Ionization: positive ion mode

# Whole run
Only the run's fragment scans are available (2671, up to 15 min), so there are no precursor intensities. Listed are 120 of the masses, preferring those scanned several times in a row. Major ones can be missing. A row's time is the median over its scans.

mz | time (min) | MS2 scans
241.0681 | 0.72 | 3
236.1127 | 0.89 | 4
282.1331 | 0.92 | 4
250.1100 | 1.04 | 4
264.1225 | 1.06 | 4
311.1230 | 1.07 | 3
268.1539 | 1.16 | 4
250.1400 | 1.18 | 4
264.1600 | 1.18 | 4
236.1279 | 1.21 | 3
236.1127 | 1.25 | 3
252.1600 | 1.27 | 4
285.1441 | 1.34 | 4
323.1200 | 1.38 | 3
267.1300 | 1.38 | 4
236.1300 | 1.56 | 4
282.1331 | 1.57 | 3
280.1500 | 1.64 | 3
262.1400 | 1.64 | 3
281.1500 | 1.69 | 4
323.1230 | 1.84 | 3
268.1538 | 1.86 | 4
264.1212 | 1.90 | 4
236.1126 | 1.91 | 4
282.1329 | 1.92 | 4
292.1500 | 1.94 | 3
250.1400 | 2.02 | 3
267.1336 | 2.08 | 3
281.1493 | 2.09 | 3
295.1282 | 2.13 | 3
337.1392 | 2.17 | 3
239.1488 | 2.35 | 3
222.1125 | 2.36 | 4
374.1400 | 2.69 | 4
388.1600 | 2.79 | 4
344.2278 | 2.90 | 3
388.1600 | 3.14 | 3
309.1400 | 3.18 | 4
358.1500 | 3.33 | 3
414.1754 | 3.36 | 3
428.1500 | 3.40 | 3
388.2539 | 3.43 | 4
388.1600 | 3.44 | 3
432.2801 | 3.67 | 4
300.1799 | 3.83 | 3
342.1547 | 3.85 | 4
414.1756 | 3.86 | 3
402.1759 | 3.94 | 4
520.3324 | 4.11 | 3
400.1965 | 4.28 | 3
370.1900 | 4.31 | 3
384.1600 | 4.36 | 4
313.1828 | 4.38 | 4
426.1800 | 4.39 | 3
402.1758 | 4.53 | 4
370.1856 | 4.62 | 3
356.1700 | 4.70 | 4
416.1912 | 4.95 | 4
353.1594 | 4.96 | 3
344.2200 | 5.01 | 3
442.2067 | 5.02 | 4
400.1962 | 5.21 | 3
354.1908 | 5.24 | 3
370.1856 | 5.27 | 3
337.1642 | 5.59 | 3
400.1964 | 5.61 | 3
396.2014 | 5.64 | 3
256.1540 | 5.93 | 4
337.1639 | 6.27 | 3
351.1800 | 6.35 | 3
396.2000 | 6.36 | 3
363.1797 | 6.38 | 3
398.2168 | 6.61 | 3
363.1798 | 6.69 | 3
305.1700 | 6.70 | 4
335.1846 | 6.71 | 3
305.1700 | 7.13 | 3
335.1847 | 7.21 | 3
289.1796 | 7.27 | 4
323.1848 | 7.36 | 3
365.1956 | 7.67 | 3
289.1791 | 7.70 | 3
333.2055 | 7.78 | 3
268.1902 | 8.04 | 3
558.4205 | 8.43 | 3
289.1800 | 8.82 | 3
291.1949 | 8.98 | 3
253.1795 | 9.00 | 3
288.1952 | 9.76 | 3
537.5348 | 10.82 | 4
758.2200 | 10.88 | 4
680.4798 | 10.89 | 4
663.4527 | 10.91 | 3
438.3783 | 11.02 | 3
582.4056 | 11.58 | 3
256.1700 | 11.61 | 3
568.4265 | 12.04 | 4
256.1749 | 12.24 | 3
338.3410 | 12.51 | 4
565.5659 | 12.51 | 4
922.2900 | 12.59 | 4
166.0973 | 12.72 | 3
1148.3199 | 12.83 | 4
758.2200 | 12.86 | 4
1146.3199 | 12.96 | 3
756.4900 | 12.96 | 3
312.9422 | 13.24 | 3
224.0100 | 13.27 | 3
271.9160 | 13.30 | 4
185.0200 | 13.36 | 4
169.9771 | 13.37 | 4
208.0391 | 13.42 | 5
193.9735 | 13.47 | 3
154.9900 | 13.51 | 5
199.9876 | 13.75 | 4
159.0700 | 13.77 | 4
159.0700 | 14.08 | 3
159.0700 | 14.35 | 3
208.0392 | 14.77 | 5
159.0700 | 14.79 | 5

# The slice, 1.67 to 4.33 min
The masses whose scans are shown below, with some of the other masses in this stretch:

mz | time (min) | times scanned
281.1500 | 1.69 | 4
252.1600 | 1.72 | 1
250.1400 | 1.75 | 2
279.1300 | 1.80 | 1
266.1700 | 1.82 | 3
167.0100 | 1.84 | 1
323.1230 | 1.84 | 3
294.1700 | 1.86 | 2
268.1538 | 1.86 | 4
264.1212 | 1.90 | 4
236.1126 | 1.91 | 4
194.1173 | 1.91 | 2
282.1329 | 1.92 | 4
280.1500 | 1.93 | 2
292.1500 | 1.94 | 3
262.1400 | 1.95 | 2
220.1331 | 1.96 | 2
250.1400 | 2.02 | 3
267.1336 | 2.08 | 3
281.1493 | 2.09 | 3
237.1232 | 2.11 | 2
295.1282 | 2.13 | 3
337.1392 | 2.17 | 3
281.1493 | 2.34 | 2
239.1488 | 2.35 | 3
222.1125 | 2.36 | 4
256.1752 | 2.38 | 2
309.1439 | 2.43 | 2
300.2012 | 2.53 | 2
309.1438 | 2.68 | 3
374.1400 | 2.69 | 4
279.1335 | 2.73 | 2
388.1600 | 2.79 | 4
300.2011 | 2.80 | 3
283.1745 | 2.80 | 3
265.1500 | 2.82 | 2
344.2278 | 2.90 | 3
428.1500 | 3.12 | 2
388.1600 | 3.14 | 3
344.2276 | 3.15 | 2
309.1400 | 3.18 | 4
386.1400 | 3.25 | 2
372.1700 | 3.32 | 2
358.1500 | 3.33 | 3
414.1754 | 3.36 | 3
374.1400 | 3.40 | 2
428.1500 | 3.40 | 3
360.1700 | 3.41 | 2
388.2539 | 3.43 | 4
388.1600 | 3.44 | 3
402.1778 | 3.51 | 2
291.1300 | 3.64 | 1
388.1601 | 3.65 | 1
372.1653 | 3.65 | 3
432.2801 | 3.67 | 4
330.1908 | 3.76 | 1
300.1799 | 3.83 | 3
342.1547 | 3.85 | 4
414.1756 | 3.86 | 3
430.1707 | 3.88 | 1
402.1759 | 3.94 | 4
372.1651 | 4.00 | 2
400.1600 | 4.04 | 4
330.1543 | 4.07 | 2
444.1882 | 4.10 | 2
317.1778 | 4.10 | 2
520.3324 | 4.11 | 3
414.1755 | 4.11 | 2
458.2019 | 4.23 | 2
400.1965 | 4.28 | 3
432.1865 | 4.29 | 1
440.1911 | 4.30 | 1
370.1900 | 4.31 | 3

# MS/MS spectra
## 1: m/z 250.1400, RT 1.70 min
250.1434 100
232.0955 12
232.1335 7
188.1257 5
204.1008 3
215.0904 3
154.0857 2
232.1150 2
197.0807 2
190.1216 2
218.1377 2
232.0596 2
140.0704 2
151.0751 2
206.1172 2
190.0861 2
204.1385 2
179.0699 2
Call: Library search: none. No confident formula. Low-mass fragments fit 154.0857 C8H12NO2+, 140.0704 C7H10NO2+.

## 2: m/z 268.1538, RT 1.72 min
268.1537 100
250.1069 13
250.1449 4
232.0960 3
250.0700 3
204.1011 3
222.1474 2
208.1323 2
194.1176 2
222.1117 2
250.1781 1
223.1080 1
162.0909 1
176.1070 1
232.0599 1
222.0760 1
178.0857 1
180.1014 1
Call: Ion formula C14H22NO4+; adduct and structure open.

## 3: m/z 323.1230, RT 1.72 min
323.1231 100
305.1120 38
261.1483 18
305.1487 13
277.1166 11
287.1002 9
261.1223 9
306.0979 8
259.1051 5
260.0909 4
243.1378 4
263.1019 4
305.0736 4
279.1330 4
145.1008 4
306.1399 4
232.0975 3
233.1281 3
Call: Ion formula C15H19N2O6+; adduct and structure open.

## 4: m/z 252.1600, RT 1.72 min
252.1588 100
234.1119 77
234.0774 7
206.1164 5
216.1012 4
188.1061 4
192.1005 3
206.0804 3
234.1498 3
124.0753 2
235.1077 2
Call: Best ion formula, uncertain: C14H22NO3+.

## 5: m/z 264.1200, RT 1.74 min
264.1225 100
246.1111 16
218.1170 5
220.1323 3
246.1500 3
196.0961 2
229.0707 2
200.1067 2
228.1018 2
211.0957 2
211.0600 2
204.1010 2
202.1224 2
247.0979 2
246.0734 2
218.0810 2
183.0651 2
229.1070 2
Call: Likely formula C14H17NO4 ([M+H]+, ion C14H18NO4+). Confidence 0.72.
Peak formulas, by exact mass: m/z 183.0651 C9H11O4+ loss of C5H7N; m/z 196.0961 C10H14NO3+ loss of C4H4O; m/z 200.1067 C13H14NO+ loss of CH2O2 + H2O; m/z 202.1224 C13H16NO+ loss of CH2O3; m/z 204.1010 C12H14NO2+ loss of C2H4O2; m/z 211.0957 C11H15O4+ loss of C3H3N; m/z 218.0810 C12H12NO3+ loss of C2H6O; m/z 218.1170 C13H16NO2+ loss of CH2O2; m/z 220.1323 C13H18NO2+ loss of CO2; m/z 228.1018 C14H14NO2+ loss of 2 H2O; m/z 246.1111 C14H16NO3+ loss of H2O; m/z 264.1225 precursor

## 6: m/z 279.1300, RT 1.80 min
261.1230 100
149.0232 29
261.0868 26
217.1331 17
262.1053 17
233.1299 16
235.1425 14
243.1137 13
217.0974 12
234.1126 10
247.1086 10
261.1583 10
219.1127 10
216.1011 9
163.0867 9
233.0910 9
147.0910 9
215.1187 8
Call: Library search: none. No confident formula.

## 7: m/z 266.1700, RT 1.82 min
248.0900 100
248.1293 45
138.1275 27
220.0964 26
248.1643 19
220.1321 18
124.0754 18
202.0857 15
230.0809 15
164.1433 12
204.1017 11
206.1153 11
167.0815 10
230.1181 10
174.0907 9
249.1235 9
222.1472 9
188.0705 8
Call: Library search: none. No confident formula. Low-mass fragments fit 164.1433 C11H18N+, 138.1275 C9H16N+.

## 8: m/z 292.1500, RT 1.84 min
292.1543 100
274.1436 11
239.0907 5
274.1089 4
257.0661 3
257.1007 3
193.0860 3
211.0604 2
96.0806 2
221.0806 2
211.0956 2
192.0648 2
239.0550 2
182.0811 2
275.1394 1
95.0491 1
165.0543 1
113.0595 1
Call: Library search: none. No confident formula. Low-mass fragments fit 113.0595 C6H9O2+, 96.0806 C6H10N+, 95.0491 C6H7O+.

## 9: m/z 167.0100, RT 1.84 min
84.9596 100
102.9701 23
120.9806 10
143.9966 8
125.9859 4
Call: Reads as calcium adduct ion (CaC3H8N2O2Na+). Confidence 0.86.

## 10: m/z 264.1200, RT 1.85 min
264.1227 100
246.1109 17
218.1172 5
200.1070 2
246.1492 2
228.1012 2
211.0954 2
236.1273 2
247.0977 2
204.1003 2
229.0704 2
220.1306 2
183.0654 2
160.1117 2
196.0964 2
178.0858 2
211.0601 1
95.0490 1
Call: Best ion formula, uncertain: C14H18NO4+.

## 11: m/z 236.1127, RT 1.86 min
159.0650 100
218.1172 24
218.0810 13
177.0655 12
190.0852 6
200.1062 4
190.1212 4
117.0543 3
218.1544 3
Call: [M+NH4]+ of C9H14O6, probably triacetin, CC(=O)OCC(COC(C)=O)OC(C)=O. Confidence 0.79.
Chance of each structure for C9H14O6 [M+NH4]+: triacetin, CC(=O)OCC(COC(C)=O)OC(C)=O: 79%; 1,1-diacetyloxypropan-2-yl acetate, CC(=O)OC(C)C(OC(C)=O)OC(C)=O: 4%; none of these: 17%
Peak formulas, by exact mass: m/z 159.0650 C7H11O4+ loss of C2H7NO2

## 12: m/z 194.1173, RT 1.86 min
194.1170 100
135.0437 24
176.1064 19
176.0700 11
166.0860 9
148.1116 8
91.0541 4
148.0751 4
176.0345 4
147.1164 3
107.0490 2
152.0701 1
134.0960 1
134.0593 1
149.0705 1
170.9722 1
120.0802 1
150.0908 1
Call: Likely formula C11H15NO2 ([M+H]+, ion C11H16NO2+). Confidence 0.88.
Peak formulas, by exact mass: m/z 91.0541 C7H7+; m/z 107.0490 C7H7O+ loss of C4H9NO; m/z 134.0593 C8H8NO+ loss of C3H8O; m/z 134.0960 C9H12N+ loss of C2H4O2; m/z 135.0437 C8H7O2+ loss of C3H9N; m/z 148.0751 C9H10NO+ loss of C2H6O; m/z 148.1116 C10H14N+ loss of CH2O2; m/z 152.0701 C8H10NO2+ loss of C3H6; m/z 166.0860 C9H12NO2+ loss of C2H4; m/z 176.1064 C11H14NO+ loss of H2O; m/z 194.1170 precursor

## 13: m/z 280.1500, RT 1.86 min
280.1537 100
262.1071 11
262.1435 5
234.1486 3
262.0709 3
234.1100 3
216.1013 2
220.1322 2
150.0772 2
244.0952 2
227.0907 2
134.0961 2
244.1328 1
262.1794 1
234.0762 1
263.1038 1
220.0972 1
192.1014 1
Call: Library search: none. No confident formula. Low-mass fragments fit 150.0772 C6H8N5+.

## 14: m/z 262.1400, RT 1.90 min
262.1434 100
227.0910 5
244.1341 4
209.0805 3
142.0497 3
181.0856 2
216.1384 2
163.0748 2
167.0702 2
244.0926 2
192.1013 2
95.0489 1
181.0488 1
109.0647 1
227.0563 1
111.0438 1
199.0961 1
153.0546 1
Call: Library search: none. No confident formula. Low-mass fragments fit 167.0702 C9H11O3+, 153.0546 C8H9O3+, 142.0497 C6H8NO3+, 111.0438 C6H7O2+, 109.0647 C7H9O+, 95.0489 C6H7O+.

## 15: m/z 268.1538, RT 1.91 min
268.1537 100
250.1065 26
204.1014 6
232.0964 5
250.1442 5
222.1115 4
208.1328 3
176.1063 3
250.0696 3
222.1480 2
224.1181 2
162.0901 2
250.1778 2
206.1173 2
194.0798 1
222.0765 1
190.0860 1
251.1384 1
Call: Ion formula C14H22NO4+; adduct and structure open.

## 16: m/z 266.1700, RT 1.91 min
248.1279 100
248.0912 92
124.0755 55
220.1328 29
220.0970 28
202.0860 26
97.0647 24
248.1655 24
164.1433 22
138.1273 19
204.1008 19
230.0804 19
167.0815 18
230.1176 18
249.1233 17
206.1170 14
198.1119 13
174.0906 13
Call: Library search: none. No confident formula. Low-mass fragments fit 164.1433 C11H18N+, 138.1273 C9H16N+.

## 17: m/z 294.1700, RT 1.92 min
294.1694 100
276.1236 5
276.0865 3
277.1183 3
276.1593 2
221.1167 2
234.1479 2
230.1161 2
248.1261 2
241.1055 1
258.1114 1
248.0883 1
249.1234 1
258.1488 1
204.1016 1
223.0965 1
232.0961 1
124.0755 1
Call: Best ion formula, uncertain: C16H24NO4+. Confidence 0.66.
Peak formulas, by exact mass: m/z 124.0755 C7H10NO+; m/z 204.1016 C12H14NO2+ loss of C4H10O2; m/z 221.1167 C13H17O3+ loss of C3H7NO; m/z 223.0965 C12H15O4+ loss of C4H9N; m/z 232.0961 C13H14NO3+; m/z 234.1479 C14H20NO2+ loss of C2H4O2; m/z 258.1488 C16H20NO2+ loss of 2 H2O; m/z 276.1593 C16H22NO3+ loss of H2O; m/z 294.1694 precursor

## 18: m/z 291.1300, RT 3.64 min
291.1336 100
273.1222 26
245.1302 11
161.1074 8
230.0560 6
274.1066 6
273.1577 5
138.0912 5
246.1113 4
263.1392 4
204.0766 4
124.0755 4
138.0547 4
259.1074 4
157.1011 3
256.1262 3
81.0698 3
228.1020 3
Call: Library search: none. No confident formula. Low-mass fragments fit 161.1074 C10H13N2+, 138.0912 C8H12NO+, 138.0547 C7H8NO2+, 124.0755 C7H10NO+, 81.0698 C6H9+.

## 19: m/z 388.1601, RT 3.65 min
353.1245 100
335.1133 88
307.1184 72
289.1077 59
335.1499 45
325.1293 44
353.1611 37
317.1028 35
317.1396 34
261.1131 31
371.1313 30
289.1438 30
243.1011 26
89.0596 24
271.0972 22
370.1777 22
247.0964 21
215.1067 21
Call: Likely formula C17H22O9 ([M+NH4]+, ion C17H26NO9+).

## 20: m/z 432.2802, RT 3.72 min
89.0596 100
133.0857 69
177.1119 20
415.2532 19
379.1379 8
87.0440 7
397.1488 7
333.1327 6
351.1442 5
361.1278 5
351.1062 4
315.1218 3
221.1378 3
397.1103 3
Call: [M+NH4]+ of C18H38O10, probably Nonaethylene glycol, OCCOCCOCCOCCOCCOCCOCCOCCOCCO. Confidence 0.85.
Chance of each structure for C18H38O10 [M+NH4]+: Nonaethylene glycol, OCCOCCOCCOCCOCCOCCOCCOCCOCCO: 85%; none of these: 15%
Peak formulas, by exact mass: m/z 87.0440 C4H7O2+; m/z 89.0596 C4H9O2+ from *CCOCCO; m/z 177.1119 C8H17O4+ from *CCOCCOCCOCCO; m/z 415.2532 C18H39O10+ loss of NH3

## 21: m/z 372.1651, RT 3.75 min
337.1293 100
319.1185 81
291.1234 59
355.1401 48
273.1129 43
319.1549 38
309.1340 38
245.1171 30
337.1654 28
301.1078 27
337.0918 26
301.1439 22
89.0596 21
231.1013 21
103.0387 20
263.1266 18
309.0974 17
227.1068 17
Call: Likely formula C17H22O8 ([M+NH4]+, ion C17H26NO8+).

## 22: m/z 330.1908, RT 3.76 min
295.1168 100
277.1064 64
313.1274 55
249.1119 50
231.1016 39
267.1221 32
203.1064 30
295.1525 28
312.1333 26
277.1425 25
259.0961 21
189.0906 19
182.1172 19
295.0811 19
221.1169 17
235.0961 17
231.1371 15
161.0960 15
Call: Reads as calcium adduct ion (CaC11H31N4O3Na+). Confidence 0.54.

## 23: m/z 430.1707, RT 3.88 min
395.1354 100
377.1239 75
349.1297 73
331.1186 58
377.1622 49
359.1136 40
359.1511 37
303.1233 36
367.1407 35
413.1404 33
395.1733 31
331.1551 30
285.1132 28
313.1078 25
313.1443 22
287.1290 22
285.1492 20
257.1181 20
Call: Ion formula C19H28NO10+; adduct and structure open. This scan alone may not settle the call.

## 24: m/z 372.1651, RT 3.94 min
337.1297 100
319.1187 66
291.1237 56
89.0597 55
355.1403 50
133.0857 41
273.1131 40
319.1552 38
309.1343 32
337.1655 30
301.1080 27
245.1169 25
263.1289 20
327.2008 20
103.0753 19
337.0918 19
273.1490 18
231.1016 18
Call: Ion formula C17H26NO8+; adduct and structure open. This scan alone may not settle the call.

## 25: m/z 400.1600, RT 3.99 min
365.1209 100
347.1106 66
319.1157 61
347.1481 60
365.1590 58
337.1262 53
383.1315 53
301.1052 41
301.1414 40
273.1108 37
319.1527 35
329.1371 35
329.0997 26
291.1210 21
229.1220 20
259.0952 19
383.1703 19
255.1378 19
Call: Likely formula C18H22O9 ([M+NH4]+, ion C18H26NO9+).

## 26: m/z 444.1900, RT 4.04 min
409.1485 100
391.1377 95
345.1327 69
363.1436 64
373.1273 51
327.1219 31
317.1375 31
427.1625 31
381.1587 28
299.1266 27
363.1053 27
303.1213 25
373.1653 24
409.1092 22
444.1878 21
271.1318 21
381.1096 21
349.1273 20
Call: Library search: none. No confident formula. Neutral losses: NH3 to 427.1625.

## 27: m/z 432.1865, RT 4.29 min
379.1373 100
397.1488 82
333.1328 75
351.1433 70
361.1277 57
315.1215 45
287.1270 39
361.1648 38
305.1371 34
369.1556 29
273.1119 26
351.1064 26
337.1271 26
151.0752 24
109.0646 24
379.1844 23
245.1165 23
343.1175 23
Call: Likely formula C19H26O10 ([M+NH4]+, ion C19H30NO10+). Confidence 0.96.
Peak formulas, by exact mass: m/z 109.0646 C7H9O+; m/z 151.0752 C9H11O2+; m/z 273.1119 C16H17O4+; m/z 287.1270 C17H19O4+; m/z 305.1371 C17H21O5+; m/z 315.1215 C18H19O5+; m/z 333.1328 C18H21O6+; m/z 337.1271 C17H21O7+; m/z 343.1175 C19H19O6+; m/z 351.1064 C17H19O8+; m/z 351.1433 C18H23O7+; m/z 361.1277 C19H21O7+; m/z 379.1373 C19H23O8+ loss of 2 H2O + NH3; m/z 397.1488 C19H25O9+ loss of H2O + NH3

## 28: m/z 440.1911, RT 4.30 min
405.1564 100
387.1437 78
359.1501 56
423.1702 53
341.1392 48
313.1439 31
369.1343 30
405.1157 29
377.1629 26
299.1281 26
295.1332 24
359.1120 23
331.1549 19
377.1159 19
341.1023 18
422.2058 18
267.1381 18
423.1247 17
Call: Best ion formula, uncertain: C21H30NO9+. This scan alone may not settle the call.

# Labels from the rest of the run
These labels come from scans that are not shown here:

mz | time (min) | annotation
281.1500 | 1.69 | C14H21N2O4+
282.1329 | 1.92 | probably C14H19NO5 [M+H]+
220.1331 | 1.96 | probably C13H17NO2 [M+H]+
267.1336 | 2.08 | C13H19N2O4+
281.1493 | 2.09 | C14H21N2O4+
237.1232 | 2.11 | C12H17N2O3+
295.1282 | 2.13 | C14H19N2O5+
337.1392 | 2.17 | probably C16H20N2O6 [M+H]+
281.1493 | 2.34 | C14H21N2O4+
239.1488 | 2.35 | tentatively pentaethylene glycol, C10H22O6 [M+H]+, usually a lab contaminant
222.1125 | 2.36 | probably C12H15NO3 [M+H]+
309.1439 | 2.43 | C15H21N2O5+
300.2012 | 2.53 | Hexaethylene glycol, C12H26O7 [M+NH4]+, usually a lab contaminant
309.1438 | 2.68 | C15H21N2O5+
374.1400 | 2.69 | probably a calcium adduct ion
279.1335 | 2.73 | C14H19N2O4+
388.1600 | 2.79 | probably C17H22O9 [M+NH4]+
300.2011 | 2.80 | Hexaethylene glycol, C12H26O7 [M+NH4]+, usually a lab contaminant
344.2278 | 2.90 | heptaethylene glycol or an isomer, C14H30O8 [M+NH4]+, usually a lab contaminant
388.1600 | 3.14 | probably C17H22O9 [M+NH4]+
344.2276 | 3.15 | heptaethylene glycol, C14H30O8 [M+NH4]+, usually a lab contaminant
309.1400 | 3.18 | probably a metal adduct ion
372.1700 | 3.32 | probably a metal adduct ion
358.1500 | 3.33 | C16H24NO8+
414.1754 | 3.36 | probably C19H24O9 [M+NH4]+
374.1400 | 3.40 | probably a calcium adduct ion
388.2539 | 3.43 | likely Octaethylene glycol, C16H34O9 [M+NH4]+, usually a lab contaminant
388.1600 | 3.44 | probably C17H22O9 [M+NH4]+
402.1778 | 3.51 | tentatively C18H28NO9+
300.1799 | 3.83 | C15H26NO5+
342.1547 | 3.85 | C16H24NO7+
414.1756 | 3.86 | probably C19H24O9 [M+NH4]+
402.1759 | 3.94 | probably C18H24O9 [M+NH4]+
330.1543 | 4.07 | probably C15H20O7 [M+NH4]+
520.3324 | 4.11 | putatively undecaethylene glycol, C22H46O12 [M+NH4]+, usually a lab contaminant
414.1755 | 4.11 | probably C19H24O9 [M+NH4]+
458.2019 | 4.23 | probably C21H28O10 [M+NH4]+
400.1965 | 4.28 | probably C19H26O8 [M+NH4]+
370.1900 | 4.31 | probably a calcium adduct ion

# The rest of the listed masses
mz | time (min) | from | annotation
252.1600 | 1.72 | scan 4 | tentatively C14H22NO3+
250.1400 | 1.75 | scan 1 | unknown
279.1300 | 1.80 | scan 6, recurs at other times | unknown (perhaps background, or a peak's tail)
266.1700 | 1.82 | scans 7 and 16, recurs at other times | unknown (perhaps background, or a peak's tail)
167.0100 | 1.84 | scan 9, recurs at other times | probably a calcium adduct ion (perhaps background, or a peak's tail)
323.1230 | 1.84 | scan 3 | probably C15H19N2O6+
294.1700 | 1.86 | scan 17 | tentatively C16H24NO4+
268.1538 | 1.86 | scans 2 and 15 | probably C14H22NO4+
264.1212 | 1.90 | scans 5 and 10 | probably C14H17NO4 [M+H]+
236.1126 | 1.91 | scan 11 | likely triacetin, C9H14O6 [M+NH4]+
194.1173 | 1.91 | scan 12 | probably C11H15NO2 [M+H]+
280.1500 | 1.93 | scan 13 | unknown
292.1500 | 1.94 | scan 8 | unknown
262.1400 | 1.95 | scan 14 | unknown
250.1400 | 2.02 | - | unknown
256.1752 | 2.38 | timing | probably [M+NH4]+ of the molecule that gives 239.1488 (tentatively pentaethylene glycol), usually a lab contaminant
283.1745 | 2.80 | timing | probably [M+H]+ of the molecule that gives 300.2011 (Hexaethylene glycol), usually a lab contaminant
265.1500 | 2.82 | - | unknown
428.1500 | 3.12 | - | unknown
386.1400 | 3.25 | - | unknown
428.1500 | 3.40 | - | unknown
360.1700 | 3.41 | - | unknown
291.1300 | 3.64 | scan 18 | unknown
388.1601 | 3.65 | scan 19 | probably C17H22O9 [M+NH4]+
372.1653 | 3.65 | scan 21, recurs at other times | probably C17H22O8 [M+NH4]+ (perhaps background, or a peak's tail)
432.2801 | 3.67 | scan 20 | likely Nonaethylene glycol, C18H38O10 [M+NH4]+, usually a lab contaminant
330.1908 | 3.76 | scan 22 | probably a calcium adduct ion
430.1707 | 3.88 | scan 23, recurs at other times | probably C19H28NO10+ (perhaps background, or a peak's tail)
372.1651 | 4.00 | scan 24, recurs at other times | probably C17H26NO8+ (perhaps background, or a peak's tail)
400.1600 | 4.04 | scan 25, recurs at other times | probably C18H22O9 [M+NH4]+ (perhaps background, or a peak's tail)
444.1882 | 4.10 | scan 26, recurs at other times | unknown (perhaps background, or a peak's tail)
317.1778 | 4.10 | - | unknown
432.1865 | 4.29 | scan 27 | probably C19H26O10 [M+NH4]+
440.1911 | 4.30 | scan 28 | tentatively C21H30NO9+

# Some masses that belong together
- At 2.35 min, 2 masses probably come from one molecule, tentatively pentaethylene glycol (C10H22O6), usually a lab contaminant: 239.1488 [M+H]+ and 256.1752 [M+NH4]+.
- At 2.80 min, 2 masses probably come from one molecule, Hexaethylene glycol (C12H26O7), usually a lab contaminant: 300.2011 [M+NH4]+ and 283.1745 [M+H]+.